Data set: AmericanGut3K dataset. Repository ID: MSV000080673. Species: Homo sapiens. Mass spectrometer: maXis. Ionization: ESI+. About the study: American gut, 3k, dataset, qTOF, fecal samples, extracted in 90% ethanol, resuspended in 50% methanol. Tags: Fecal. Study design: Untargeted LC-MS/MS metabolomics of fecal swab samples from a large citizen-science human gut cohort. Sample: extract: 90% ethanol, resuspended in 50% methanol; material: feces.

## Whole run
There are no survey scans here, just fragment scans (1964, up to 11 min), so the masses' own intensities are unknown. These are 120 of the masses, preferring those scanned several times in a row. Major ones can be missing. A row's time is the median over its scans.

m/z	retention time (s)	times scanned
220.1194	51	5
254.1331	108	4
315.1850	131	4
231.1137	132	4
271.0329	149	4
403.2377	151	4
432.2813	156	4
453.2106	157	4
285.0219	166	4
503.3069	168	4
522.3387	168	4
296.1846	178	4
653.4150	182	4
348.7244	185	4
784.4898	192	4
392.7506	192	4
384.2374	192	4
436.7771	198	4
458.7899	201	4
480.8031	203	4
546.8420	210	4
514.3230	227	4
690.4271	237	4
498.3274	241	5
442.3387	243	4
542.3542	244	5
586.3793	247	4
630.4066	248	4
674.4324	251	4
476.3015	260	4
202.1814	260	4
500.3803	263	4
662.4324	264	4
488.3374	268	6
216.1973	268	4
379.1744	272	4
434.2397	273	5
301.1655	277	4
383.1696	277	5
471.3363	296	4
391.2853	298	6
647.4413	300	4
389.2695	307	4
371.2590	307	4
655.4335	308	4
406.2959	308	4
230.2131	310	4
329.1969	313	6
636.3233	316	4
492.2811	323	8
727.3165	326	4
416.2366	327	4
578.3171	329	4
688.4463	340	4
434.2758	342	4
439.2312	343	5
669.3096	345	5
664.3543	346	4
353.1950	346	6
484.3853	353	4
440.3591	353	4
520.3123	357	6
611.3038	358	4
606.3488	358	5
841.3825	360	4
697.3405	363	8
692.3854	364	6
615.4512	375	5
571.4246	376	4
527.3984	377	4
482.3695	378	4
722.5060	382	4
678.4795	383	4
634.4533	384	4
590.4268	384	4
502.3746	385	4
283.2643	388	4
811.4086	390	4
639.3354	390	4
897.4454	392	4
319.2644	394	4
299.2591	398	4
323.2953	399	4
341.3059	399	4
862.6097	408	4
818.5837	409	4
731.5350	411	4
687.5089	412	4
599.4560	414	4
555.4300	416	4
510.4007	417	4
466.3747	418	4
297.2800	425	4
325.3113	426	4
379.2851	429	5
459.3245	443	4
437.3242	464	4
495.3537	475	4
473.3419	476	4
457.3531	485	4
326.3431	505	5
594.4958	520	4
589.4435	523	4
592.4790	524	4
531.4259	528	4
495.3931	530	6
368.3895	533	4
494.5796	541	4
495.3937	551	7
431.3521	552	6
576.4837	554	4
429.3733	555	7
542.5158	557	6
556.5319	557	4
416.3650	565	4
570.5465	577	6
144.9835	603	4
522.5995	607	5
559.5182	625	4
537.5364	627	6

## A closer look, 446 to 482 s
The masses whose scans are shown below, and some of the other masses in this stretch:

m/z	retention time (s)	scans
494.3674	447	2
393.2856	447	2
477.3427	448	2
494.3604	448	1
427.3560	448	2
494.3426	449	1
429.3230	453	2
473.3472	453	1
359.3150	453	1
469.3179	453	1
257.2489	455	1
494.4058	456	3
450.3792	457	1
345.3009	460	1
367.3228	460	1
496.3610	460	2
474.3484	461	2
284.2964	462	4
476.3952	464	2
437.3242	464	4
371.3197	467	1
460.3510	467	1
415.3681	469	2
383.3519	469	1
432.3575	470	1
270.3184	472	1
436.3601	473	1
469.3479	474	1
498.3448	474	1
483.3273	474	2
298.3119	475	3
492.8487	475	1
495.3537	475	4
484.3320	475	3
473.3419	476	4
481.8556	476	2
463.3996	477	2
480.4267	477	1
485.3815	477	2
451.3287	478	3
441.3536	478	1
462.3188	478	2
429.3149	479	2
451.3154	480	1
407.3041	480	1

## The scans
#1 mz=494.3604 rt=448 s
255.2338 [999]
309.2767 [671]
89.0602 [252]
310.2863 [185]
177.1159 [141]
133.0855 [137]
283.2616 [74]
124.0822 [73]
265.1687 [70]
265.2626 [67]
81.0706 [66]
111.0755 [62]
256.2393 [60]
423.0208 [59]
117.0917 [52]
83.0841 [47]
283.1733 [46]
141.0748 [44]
Best ion formula, uncertain: C25H53NO6P+. This scan alone may not settle the call.
Peaks: m/z 81.0706 C6H9+ | m/z 117.0917 C6H13O2+ | m/z 283.2616 C18H35O2+ | m/z 309.2767 C20H37O2+

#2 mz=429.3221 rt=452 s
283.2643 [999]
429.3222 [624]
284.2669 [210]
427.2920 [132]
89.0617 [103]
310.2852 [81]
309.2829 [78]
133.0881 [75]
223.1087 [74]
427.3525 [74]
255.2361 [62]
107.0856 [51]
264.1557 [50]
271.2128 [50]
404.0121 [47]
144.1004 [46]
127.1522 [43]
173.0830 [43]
Best ion formula, uncertain: C24H45O6+. This scan alone may not settle the call.
Peaks: m/z 107.0856 C8H11+ | m/z 283.2643 C18H35O2+ (loss of C6H10O4) | m/z 429.3222 C24H45O6+ (precursor)

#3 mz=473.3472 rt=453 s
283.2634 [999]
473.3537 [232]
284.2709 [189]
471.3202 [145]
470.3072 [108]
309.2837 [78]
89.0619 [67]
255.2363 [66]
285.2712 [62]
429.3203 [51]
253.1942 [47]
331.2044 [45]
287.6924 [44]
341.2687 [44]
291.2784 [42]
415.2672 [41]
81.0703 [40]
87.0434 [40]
Best ion formula, uncertain: C26H49O7+.
Peaks: m/z 253.1942 C19H25+ | m/z 283.2634 C18H35O2+ (loss of C8H14O5) | m/z 341.2687 C20H37O4+ (loss of C6H12O3) | m/z 415.2672 C22H39O7+ (loss of C4H10) | m/z 429.3203 C24H45O6+ (loss of C2H4O)
Candidates for C26H48O7 [M+H]+, with the chance of each: bkos#36, CC1OC(OCCCCCCCCCCCCCCCCCC(=O)CC(=O)O)C(O)CC1O, p=7% | bkas#36, CC(CCCCCCCCCCCCCCCC(=O)CC(=O)O)OC1OC(C)C(O)CC1O, p=6% | CCCCCC(CCCCCCCCCC(=O)OC)OC1OC(C)C2OC(C)(C)OC2C1O, p=4% | 6-[2-(2-hexadecanoyloxyethoxy)ethoxy]-6-oxohexanoic acid, CCCCCCCCCCCCCCCC(=O)OCCOCCOC(=O)CCCCC(=O)O (in silico), p=3% | none of these, p=80%

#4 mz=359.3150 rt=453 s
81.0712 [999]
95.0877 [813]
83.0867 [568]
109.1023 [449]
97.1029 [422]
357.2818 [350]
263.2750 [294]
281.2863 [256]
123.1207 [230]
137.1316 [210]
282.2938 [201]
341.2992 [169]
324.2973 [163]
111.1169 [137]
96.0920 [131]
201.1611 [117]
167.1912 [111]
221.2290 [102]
Composition C21H43O4+; not identified further. This scan alone may not settle the call.

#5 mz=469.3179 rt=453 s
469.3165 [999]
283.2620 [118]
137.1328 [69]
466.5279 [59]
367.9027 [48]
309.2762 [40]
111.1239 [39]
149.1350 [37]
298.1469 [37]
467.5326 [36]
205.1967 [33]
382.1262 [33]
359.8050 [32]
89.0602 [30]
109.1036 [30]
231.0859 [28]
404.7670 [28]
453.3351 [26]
Best ion formula, uncertain: C26H45O7+. This scan alone may not settle the call.

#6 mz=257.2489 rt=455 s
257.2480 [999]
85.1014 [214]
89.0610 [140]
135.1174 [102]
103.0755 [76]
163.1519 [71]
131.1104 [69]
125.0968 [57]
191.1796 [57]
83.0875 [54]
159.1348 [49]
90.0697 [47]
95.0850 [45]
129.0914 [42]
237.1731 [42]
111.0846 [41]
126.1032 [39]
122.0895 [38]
Best ion formula, uncertain: C16H33O2+.

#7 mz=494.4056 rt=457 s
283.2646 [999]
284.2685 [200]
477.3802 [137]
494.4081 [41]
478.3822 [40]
Composition C26H56NO7+; not identified further. Some main peaks are unassigned, so the spectrum may be mixed.

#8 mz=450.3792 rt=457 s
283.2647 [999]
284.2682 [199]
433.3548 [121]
Composition C24H52NO6+; not identified further. Some main peaks are unassigned, so the spectrum may be mixed.

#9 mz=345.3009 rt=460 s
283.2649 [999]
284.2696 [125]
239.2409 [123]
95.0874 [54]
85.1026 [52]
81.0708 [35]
Composition C20H41O4+; not identified further. This scan alone may not settle the call.

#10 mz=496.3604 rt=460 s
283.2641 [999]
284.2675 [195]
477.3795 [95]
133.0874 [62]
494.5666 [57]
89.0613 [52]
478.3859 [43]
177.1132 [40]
Best ion formula, uncertain: C28H50NO6+. This scan alone may not settle the call.
Peaks: m/z 283.2641 C18H35O2+

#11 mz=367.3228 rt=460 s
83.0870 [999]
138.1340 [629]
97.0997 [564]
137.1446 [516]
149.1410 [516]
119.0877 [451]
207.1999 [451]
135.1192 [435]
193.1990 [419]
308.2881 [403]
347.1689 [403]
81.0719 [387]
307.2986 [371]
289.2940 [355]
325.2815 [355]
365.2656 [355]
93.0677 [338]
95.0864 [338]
Best ion formula, uncertain: C23H43O3+. This scan alone may not settle the call.

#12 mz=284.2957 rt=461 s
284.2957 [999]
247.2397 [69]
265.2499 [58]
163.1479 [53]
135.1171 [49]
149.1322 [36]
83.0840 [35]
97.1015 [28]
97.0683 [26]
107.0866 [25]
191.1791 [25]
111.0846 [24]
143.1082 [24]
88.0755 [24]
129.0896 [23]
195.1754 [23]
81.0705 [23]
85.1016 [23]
Composition C18H38NO+; not identified further. This scan alone may not settle the call.

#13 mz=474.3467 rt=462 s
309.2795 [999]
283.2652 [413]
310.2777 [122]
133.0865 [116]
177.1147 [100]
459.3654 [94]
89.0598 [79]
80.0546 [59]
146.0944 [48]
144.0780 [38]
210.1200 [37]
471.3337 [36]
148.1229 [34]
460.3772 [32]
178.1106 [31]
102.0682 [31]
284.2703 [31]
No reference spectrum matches. Formula: undetermined. Fragments with one fitting formula: 89.0598 C4H9O2+.

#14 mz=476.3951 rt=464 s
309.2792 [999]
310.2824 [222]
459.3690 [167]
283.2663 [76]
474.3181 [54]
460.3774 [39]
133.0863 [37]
Composition C26H54NO6+; not identified further. Some main peaks are unassigned, so the spectrum may be mixed.

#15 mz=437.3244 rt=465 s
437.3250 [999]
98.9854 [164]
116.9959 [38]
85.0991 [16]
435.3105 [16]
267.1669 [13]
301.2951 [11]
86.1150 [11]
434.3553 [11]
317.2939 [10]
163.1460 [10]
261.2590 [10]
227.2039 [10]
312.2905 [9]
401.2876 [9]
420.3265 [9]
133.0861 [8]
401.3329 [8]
Best ion formula, uncertain: C24H46NaO5+. This ion alone may not settle the call.

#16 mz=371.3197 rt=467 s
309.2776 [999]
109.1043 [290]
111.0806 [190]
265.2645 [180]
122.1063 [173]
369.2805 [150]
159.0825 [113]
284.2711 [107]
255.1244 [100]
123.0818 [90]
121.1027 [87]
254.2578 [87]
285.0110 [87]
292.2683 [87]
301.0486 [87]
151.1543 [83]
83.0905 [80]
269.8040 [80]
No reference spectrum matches. Formula: undetermined. Fragments with one fitting formula: 111.0806 C7H11O+.

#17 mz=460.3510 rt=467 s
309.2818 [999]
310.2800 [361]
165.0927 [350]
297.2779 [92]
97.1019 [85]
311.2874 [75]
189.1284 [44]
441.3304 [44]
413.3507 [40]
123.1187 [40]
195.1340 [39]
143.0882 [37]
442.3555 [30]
Best ion formula, uncertain: C29H47O4+. The selected precursor is its M+1 isotope peak.

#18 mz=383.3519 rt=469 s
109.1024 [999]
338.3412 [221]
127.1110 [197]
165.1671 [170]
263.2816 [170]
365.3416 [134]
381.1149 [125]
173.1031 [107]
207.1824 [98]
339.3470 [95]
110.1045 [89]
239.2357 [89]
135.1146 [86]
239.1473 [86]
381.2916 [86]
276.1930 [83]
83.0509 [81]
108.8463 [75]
Ion C24H47O3+, likely [M+H]+ of C24H46O3; structure open.

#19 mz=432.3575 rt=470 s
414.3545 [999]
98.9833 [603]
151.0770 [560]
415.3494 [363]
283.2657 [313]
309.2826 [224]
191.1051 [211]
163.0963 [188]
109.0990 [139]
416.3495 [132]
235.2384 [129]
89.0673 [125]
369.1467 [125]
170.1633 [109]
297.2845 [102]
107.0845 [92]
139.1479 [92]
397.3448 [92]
Best ion formula, uncertain: C26H46N3O2+. This scan alone may not settle the call. Some main peaks are unassigned, so the spectrum may be mixed.

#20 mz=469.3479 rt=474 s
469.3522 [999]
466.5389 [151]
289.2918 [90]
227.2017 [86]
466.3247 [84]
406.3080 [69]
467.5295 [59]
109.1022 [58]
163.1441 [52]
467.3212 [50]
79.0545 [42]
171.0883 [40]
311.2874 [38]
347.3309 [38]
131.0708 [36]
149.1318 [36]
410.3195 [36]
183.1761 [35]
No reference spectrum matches. Formula: undetermined. Fragments with one fitting formula: 149.1318 C11H17+, 131.0708 C6H11O3+, 79.0545 C6H7+.

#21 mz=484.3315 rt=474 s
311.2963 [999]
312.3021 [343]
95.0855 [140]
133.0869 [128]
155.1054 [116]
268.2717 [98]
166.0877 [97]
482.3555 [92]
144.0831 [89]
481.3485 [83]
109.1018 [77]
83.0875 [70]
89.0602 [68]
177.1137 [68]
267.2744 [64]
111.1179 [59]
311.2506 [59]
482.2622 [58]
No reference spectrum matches. Formula: undetermined. Fragments with one fitting formula: 109.1018 C8H13+, 95.0855 C7H11+, 89.0602 C4H9O2+.

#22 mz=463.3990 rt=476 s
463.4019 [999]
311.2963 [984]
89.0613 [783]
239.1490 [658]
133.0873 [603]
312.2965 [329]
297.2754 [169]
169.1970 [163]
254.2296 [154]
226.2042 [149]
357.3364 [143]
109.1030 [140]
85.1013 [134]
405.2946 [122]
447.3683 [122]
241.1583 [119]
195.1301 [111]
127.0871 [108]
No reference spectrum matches. Formula: undetermined. Fragments with one fitting formula: 127.0871 C6H11N2O+, 85.1013 C6H13+.

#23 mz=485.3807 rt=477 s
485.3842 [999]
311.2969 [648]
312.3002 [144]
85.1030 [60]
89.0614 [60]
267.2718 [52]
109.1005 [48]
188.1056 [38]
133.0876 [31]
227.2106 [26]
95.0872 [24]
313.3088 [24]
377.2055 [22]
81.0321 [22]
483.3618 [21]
Best ion formula, uncertain: C28H53O6+. This scan alone may not settle the call.

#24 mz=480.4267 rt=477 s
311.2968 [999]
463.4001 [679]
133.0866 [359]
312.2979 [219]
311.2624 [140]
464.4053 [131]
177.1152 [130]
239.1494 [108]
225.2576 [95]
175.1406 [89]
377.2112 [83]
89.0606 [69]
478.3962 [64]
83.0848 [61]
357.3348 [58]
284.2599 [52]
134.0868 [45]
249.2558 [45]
Best ion formula, uncertain: C26H58NO6+. This scan alone may not settle the call.

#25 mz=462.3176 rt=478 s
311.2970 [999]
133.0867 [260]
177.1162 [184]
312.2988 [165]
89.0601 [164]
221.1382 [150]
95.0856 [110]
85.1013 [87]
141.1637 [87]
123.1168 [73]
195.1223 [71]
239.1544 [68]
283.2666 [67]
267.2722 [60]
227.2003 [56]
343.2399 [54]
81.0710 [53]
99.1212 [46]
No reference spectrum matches. Formula: undetermined. Fragments with one fitting formula: 141.1637 C10H21+, 123.1168 C9H15+, 95.0856 C7H11+, 89.0601 C4H9O2+, 85.1013 C6H13+.

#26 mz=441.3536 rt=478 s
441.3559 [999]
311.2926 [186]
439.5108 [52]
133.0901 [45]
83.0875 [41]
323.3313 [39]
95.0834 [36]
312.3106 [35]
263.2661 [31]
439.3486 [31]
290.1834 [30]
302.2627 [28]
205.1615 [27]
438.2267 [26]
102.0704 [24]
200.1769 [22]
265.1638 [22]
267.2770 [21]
Best ion formula, uncertain: C24H50NaO5+. This ion alone may not settle the call.

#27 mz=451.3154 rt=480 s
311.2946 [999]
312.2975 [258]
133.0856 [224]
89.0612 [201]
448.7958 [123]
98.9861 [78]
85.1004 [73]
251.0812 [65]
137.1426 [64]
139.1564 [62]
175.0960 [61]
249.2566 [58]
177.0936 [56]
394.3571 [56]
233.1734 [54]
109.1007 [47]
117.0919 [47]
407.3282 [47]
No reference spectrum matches. Formula candidates: C25H43N2O5+ 0.10. Fragments with one fitting formula: 85.1004 C6H13+.

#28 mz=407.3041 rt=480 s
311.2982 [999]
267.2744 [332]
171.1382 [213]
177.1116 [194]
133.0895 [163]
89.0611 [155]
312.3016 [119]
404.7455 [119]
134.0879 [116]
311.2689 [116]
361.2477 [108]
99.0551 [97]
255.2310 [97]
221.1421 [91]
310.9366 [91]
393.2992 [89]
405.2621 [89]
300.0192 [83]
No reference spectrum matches. Formula: undetermined. Fragments with one fitting formula: 171.1382 C10H19O2+, 99.0551 C4H7N2O+.

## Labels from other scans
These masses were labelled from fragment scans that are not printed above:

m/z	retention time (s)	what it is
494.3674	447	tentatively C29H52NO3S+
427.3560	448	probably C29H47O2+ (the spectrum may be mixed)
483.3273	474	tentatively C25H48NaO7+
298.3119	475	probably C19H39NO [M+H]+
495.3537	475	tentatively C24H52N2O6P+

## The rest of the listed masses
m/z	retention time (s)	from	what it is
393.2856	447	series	probably an ethoxylated polymer, one of a series with steps of C2H4O
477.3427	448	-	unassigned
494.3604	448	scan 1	tentatively C25H53NO6P+
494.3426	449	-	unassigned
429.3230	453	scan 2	tentatively C24H45O6+
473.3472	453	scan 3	tentatively C26H49O7+
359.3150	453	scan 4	probably C21H43O4+
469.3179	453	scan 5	tentatively C26H45O7+
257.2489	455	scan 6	tentatively C16H33O2+
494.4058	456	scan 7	probably C26H56NO7+ (the spectrum may be mixed)
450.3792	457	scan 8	probably C24H52NO6+ (the spectrum may be mixed)
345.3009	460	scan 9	probably C20H41O4+
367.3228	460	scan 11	tentatively C23H43O3+
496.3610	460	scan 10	tentatively C28H50NO6+
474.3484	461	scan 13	unassigned
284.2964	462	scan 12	probably C18H38NO+
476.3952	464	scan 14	probably C26H54NO6+ (the spectrum may be mixed)
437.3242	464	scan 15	tentatively C24H46NaO5+
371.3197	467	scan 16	unassigned
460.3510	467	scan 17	perhaps an isotope peak of C29H47O4+
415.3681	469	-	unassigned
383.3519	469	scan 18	probably C24H46O3 [M+H]+
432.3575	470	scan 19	tentatively C26H46N3O2+ (the spectrum may be mixed)
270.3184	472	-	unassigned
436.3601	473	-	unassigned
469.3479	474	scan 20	unassigned
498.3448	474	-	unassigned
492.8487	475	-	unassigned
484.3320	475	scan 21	unassigned
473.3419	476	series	probably an ethoxylated polymer, one of a series with steps of C2H4O
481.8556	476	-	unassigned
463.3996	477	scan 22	unassigned
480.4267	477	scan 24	tentatively C26H58NO6+
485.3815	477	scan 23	tentatively C28H53O6+
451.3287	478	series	probably an ethoxylated polymer, one of a series with steps of C2H4O
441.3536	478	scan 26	tentatively C24H50NaO5+
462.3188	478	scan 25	unassigned
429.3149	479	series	probably an ethoxylated polymer, one of a series with steps of C2H4O
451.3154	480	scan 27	unassigned
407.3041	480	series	probably an ethoxylated polymer, one of a series with steps of C2H4O